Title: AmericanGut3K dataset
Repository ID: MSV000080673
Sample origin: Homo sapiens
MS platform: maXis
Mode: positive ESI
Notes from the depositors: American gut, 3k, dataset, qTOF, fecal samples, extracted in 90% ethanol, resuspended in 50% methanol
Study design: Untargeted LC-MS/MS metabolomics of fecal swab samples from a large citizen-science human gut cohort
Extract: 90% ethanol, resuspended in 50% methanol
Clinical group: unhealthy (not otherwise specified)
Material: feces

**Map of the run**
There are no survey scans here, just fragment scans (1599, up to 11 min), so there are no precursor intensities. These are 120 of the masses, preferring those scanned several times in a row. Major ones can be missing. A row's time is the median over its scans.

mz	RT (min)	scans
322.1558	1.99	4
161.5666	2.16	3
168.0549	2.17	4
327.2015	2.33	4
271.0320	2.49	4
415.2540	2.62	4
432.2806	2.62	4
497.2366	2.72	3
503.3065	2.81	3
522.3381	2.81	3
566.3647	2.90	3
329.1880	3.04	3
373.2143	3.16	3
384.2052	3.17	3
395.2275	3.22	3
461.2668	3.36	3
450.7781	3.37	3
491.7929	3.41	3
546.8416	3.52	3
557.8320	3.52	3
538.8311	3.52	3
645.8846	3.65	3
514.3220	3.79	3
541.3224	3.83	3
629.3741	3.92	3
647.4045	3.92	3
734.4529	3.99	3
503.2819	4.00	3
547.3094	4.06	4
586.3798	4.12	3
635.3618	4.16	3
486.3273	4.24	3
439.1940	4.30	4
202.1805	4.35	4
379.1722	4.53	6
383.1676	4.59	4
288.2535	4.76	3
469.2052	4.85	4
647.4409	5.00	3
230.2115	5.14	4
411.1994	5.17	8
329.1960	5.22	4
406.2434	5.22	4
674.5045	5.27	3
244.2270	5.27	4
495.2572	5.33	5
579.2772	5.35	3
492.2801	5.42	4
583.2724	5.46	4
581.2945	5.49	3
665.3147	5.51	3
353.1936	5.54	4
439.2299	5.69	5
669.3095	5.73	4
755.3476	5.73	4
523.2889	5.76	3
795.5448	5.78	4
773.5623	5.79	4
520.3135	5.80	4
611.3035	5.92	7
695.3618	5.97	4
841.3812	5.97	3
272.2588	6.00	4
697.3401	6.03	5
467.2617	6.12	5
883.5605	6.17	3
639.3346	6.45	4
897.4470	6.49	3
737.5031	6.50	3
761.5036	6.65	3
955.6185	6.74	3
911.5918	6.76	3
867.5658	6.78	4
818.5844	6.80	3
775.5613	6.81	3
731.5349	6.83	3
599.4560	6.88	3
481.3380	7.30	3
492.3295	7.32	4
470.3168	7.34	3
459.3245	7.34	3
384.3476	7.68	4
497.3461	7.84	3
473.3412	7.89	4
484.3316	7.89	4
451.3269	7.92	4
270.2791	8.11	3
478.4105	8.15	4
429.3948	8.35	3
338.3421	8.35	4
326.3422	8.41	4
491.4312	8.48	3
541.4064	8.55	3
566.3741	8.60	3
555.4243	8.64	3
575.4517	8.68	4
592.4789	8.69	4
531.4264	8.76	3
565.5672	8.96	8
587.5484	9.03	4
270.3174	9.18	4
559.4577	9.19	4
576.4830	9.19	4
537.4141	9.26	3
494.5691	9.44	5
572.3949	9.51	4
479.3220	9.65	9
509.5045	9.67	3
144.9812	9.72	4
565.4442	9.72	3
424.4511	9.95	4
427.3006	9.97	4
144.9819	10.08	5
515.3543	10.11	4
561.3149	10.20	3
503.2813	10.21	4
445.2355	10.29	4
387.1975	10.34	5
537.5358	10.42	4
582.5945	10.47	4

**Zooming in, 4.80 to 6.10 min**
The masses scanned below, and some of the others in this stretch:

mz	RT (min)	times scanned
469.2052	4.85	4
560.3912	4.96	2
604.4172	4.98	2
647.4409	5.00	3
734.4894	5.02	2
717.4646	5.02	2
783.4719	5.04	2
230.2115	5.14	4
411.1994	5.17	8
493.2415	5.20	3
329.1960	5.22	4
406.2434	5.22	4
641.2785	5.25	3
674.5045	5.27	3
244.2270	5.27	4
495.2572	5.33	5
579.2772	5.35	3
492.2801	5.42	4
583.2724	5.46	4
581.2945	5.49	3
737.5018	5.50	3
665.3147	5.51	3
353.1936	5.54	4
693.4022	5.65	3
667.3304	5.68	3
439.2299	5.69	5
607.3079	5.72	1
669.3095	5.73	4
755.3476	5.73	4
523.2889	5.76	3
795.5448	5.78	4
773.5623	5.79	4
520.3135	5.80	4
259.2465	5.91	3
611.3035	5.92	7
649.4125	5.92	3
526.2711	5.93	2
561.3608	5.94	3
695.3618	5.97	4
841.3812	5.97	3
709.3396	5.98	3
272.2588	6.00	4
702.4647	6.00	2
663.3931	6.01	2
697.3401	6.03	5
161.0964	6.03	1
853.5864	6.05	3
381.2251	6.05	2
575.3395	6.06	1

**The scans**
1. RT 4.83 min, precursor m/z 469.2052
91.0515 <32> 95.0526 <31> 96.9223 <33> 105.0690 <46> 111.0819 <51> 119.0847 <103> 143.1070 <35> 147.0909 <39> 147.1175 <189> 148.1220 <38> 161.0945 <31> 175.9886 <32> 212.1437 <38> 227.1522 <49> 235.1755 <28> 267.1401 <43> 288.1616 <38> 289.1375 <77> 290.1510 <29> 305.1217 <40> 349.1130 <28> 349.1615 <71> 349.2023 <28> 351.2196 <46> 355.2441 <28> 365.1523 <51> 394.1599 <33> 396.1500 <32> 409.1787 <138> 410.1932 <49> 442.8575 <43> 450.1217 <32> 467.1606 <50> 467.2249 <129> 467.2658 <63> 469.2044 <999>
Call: Tentative composition C21H34NaO10+. A better scan would help confirm this.

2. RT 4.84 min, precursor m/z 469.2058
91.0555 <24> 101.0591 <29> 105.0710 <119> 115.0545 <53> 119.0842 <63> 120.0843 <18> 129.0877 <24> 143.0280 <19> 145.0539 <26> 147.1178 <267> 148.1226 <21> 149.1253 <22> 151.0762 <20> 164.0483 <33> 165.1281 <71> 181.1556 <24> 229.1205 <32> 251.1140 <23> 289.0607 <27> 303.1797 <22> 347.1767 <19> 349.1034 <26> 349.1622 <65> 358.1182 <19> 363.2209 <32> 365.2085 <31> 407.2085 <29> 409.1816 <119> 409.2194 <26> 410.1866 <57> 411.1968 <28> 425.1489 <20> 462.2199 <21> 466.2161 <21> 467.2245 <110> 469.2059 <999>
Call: Tentative composition C22H28F3N4O4+. (p = 0.57).
Structure candidates for C22H27F3N4O4 [M+H]+, most likely first:
  CC(C)Cc1cccc(COC(=O)N2CC(O)C(O)C(Nc3cncc(C(F)(F)F)n3)C2)c1 0.20
  not listed 0.80
Fragment ions:
  m/z 469.2059 precursor
  m/z 411.1968 C20H26F3N4O2+
  m/z 409.1816 C20H24F3N4O2+
  m/z 407.2085 C20H28FN4O4+
  m/z 349.1034 C19H16F3O3+
  m/z 289.0607 C14H10FN2O4+
  m/z 151.0762 C6H12FO3+
  m/z 147.1178 C8H16FO+
  m/z 105.0710 C5H10FO+
  m/z 101.0591 C5H9O2+
  m/z 91.0555 C4H8FO+

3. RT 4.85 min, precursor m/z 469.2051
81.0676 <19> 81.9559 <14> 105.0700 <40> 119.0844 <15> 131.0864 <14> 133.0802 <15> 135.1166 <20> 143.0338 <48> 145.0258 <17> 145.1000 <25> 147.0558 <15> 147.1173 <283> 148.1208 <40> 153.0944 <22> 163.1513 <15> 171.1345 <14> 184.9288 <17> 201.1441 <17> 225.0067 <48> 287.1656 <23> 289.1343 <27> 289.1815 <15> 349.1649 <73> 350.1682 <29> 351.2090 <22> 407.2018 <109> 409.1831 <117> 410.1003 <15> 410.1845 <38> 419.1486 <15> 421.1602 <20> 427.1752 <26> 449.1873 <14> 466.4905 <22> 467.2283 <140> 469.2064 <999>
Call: Tentative composition C21H34NaO10+. A better scan would help confirm this. (p = 0.80).
Fragment ions:
  m/z 469.2064 precursor
  m/z 409.1831 C19H30NaO8+
  m/z 407.2018 C20H32NaO7+
  m/z 349.1649 C19H25O6+
  m/z 147.1173 C11H15+
  m/z 145.1000 C11H13+
  m/z 145.0258 C7H6NaO2+
  m/z 143.0338 C6H7O4+
  m/z 135.1166 C10H15+
  m/z 119.0844 C9H11+
  m/z 105.0700 C8H9+

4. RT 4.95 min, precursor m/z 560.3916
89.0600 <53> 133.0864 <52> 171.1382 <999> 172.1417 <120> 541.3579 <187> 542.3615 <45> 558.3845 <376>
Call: Small ions: 171.1382 C10H19O2+, 89.0600 C4H9O2+.

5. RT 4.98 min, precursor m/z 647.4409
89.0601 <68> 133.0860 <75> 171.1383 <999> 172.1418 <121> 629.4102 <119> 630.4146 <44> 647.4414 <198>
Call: Small ions: 171.1383 C10H19O2+, 89.0601 C4H9O2+.

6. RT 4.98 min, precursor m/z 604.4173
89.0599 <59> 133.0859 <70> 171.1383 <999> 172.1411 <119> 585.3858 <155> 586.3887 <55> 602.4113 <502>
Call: Small ions: 171.1383 C10H19O2+, 89.0599 C4H9O2+.

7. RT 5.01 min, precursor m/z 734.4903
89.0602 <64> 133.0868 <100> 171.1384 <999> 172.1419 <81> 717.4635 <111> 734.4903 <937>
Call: [M+NH4]+ of C34H68O15, probably CCCCCCCC(=O)OCCOCCOCCOCCOCCOCCOCCOCCOCCOCCOCCOCCOCCO. (p = 0.74). Class: Fatty Acyls.
Structure candidates for C34H68O15 [M+NH4]+, most likely first:
  CCCCCCCC(=O)OCCOCCOCCOCCOCCOCCOCCOCCOCCOCCOCCOCCOCCO 0.74
  CCCCC(CC)C(=O)OCCOCCOCCOCCOCCOCCOCCOCCOCCOCCOCCOCCOCCO 0.04
  not listed 0.22
Fragment ions:
  m/z 734.4903 precursor
  m/z 717.4635 C34H69O15+
  m/z 171.1384 C10H19O2+ (piece *CCOC(=O)CCCCCCC)
  m/z 89.0602 C4H9O2+ (piece *CCOCCO)

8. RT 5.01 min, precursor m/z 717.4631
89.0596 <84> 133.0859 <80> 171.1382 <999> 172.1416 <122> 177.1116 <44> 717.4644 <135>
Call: Comes out with scan 7, and together they fit one molecule, C34H68O15, as [M+NH4]+ there and [M+H]+ here. [M+H]+ of C34H68O15, probably CCCCCCCC(=O)OCCOCCOCCOCCOCCOCCOCCOCCOCCOCCOCCOCCOCCO. (p = 0.75).
Structure candidates for C34H68O15 [M+H]+, most likely first:
  CCCCCCCC(=O)OCCOCCOCCOCCOCCOCCOCCOCCOCCOCCOCCOCCOCCO 0.75
  not listed 0.25
Fragment ions:
  m/z 717.4644 precursor
  m/z 171.1382 C10H19O2+ (piece *CCOC(=O)CCCCCCC)
  m/z 89.0596 C4H9O2+ (piece *CCOCCO)

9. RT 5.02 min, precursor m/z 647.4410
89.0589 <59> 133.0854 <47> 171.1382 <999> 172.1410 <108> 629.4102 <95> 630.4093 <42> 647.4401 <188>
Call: Small ions: 171.1382 C10H19O2+, 89.0589 C4H9O2+.

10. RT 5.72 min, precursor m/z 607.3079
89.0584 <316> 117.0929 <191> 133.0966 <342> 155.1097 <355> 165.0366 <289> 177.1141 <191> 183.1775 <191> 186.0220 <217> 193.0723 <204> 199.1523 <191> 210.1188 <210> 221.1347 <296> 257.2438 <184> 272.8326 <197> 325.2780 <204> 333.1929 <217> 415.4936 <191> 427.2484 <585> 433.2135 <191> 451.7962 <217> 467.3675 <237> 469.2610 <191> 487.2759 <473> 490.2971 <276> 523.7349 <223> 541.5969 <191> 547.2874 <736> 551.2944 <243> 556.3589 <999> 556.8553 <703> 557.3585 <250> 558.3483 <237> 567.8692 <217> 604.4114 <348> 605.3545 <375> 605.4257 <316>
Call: Mass differences fit C2H4O2 to 547.2874.

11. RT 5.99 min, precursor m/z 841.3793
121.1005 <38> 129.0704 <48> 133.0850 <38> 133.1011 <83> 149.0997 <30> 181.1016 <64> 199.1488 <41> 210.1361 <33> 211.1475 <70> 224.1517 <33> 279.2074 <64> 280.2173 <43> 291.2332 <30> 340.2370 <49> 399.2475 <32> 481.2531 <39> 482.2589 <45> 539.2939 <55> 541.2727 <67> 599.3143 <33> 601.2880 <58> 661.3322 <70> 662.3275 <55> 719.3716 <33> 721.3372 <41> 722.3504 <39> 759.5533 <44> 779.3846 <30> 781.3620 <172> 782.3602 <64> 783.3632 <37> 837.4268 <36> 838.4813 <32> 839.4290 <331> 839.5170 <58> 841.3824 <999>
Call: Tentative composition C41H54N8NaO10+. A better scan would help confirm this. (p = 0.70).
Fragment ions:
  m/z 841.3824 precursor
  m/z 783.3632 C40H52N6NaO9+
  m/z 782.3602 C40H51N6NaO9+•
  m/z 781.3620 C39H50N8NaO8+
  m/z 779.3846 C40H52N8NaO7+
  m/z 211.1475 C16H19+
  m/z 199.1488 C15H19+
  m/z 181.1016 C14H13+
  m/z 129.0704 C10H9+
  m/z 121.1005 C9H13+

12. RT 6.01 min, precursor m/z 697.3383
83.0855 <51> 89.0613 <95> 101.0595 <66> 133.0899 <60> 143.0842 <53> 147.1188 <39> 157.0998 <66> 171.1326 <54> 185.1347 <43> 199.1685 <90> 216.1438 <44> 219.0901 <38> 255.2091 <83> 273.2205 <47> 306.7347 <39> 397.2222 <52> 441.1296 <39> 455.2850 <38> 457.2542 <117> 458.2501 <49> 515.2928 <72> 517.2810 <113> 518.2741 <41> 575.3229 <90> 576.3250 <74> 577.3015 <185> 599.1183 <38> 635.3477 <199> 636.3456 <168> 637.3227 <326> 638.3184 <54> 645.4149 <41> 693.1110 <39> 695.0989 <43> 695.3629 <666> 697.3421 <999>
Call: Tentative composition C33H54NaO14+. A better scan would help confirm this. (p = 0.80).
Fragment ions:
  m/z 697.3421 precursor
  m/z 637.3227 C33H49O12+
  m/z 636.3456 C32H53NaO11+•
  m/z 577.3015 C31H45O10+
  m/z 517.2810 C22H45O13+
  m/z 457.2542 C25H38NaO6+
  m/z 455.2850 C21H43O10+
  m/z 397.2222 C21H33O7+
  m/z 273.2205 C19H29O+
  m/z 199.1685 C12H23O2+
  m/z 157.0998 C12H13+
  m/z 101.0595 C5H9O2+
  m/z 83.0855 C6H11+

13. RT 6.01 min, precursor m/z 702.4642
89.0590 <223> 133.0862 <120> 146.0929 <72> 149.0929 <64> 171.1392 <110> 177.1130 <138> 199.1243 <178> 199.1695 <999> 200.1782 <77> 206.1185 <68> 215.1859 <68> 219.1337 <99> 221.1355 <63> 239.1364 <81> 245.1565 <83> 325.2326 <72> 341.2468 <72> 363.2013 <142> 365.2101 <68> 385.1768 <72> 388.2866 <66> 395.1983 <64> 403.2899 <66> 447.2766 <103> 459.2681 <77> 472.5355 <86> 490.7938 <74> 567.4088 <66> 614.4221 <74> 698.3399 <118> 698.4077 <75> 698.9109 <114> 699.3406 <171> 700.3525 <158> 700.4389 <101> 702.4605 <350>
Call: Tentative composition C33H68NO14+. A better scan would help confirm this. (p = 0.73).
Fragment ions:
  m/z 702.4605 precursor
  m/z 567.4088 C29H59O10+
  m/z 365.2101 C24H29O3+
  m/z 363.2013 C17H31O8+
  m/z 341.2468 C23H33O2+
  m/z 199.1695 C12H23O2+
  m/z 89.0590 C4H9O2+

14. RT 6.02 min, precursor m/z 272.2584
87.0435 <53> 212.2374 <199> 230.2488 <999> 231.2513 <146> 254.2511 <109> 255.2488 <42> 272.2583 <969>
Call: Composition C16H34NO2+; not identified further. A better scan would help confirm this. (p = 0.96).
Structure candidates for C16H33NO2 [M+H]+, most likely first:
  N-dodecyl-N-(2-hydroxyethyl)acetamide, CCCCCCCCCCCCN(CCO)C(C)=O 0.13
  3-dehydrohexadecasphinganine, CCCCCCCCCCCCCC(=O)C(N)CO 0.03
  not listed 0.84
Fragment ions:
  m/z 272.2583 precursor
  m/z 230.2488 C14H32NO+
  m/z 212.2374 C14H30N+
  m/z 87.0435 C4H7O2+

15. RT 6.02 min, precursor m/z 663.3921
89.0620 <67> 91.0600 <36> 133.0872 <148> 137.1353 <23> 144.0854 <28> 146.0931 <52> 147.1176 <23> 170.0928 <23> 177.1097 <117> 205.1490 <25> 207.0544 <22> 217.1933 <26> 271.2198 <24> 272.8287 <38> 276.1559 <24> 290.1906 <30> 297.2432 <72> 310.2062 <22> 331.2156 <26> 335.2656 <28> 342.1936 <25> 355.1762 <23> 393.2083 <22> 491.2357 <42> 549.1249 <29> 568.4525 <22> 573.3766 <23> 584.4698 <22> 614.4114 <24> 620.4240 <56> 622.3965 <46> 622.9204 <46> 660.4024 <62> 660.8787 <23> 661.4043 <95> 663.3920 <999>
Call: Tentative composition C33H59O13+. A better scan would help confirm this.

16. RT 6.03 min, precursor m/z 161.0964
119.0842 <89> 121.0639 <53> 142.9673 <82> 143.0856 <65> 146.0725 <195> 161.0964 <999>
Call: C11H13O+; most likely C11H12O as [M+H]+. No structure assigned. (p = 0.89).
Structure candidates for C11H12O [M+H]+, most likely first:
  8a-methyl-2,3-dihydroazulen-1-one, CC12C=CC=CC=C1CCC2=O 0.26
  1,7-dimethyl-2-oxatricyclo[4.3.1.03,7]deca-3,5,8-triene, CC12C=CC3(C)C(=CC=C3O1)C2 0.12
  6-Methoxy-1,2-dihydronaphthalene, COc1ccc2c(c1)C=CCC2 0.07
  not listed 0.55
Fragment ions:
  m/z 161.0964 precursor
  m/z 146.0725 C10H10O+•
  m/z 143.0856 C11H11+
  m/z 121.0639 C8H9O+

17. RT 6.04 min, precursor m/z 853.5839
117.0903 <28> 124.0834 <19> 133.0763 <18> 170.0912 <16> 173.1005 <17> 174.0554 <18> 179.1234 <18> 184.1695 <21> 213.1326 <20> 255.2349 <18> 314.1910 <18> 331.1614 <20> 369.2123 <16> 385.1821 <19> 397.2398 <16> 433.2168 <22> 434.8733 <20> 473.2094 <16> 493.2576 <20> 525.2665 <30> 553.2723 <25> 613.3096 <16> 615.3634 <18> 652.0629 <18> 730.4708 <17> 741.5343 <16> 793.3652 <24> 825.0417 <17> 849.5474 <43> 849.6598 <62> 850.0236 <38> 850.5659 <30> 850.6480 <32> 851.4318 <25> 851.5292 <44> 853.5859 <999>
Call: Tentative composition C42H86NaO15+. Another ion of the same compound would help confirm this.

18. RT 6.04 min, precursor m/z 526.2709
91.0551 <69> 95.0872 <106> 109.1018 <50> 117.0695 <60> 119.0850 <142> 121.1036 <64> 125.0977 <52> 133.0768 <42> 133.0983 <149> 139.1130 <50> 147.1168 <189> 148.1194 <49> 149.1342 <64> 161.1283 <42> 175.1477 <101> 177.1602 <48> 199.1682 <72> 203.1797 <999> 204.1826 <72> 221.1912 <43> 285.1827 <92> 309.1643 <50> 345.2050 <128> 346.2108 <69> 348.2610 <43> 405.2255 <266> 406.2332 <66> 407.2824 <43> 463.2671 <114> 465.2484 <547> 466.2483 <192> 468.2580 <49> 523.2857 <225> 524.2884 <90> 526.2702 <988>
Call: Mass differences fit C2H4O2 to 466.2483. Small ions: 147.1168 C11H15+, 119.0850 C9H11+, 117.0695 C9H9+, 109.1018 C8H13+.

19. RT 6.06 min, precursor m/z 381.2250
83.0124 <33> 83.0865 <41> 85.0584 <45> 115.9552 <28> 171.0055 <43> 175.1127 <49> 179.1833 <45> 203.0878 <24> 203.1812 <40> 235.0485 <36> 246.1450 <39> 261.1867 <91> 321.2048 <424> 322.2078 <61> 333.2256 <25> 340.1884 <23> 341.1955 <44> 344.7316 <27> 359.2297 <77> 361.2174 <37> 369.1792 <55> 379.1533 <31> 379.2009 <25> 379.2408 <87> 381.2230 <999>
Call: Tentative composition C19H34NaO6+. A better scan would help confirm this.

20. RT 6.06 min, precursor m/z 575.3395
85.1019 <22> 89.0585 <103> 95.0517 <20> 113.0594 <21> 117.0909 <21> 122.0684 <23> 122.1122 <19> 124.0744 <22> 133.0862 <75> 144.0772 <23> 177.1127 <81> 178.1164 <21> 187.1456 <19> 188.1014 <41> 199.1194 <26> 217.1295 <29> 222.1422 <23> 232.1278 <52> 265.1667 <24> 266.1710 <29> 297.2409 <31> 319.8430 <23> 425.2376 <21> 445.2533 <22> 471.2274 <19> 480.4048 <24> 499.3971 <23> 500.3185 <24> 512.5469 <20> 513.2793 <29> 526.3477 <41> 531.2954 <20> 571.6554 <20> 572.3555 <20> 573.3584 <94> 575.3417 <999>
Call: Tentative composition C29H51O11+. A better scan would help confirm this.

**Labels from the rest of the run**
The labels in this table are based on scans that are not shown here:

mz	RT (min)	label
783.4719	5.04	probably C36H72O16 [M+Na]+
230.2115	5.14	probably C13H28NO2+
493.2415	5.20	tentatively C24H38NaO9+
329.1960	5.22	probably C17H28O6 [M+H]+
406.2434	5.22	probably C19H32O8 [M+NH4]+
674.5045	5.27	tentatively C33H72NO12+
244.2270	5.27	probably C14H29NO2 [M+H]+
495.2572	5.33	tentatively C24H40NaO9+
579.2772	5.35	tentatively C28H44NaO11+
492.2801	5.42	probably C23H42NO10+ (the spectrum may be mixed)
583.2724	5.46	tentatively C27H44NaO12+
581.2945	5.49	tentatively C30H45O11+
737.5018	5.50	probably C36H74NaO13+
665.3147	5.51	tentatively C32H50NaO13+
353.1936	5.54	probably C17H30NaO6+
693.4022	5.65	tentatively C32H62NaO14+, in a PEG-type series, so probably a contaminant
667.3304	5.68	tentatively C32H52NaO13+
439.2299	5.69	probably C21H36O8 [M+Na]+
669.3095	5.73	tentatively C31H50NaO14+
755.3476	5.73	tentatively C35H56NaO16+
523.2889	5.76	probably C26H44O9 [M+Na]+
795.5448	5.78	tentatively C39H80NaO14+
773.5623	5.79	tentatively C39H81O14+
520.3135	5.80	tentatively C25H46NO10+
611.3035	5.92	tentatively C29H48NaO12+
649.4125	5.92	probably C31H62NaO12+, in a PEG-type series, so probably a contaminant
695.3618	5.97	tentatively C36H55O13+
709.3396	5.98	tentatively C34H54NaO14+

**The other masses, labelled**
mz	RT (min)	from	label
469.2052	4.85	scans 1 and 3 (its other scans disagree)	tentatively C21H34NaO10+
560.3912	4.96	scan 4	unknown
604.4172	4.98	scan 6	unknown
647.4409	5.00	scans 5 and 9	unknown
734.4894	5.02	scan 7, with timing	probably [M+NH4]+ of the molecule that gives 717.4646 (C34H68O15), usually a lab contaminant
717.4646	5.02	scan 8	likely CCCCCCCC(=O)OCCOCCOCCOCCOCCOCCOCCOCCOCCOCCOCCOCCOCCO, C34H68O15 [M+H]+, usually a lab contaminant
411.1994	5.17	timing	probably [M+Na]+ of the molecule that gives 406.2434 (C19H32O8)
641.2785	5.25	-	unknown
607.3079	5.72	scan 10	unknown
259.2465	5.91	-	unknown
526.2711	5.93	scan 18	unknown
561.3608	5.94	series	probably a PEG-type polymer or detergent, in a series with steps of C2H4O
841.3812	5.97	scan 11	tentatively C41H54N8NaO10+
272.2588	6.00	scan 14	probably C16H34NO2+
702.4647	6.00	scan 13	tentatively C33H68NO14+
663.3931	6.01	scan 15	tentatively C33H59O13+
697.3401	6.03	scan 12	tentatively C33H54NaO14+
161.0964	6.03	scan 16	probably C11H12O [M+H]+
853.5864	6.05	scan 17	tentatively C42H86NaO15+
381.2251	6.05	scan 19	tentatively C19H34NaO6+
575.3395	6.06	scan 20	tentatively C29H51O11+

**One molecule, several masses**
- At 5.02 min, 2 masses probably come from one molecule, likely CCCCCCCC(=O)OCCOCCOCCOCCOCCOCCOCCOCCOCCOCCOCCOCCOCCO (C34H68O15), usually a lab contaminant: 717.4646 [M+H]+ and 734.4894 [M+NH4]+.
- At 5.22 min, 2 masses probably come from one molecule, C19H32O8: 406.2434 [M+NH4]+ and 411.1994 [M+Na]+.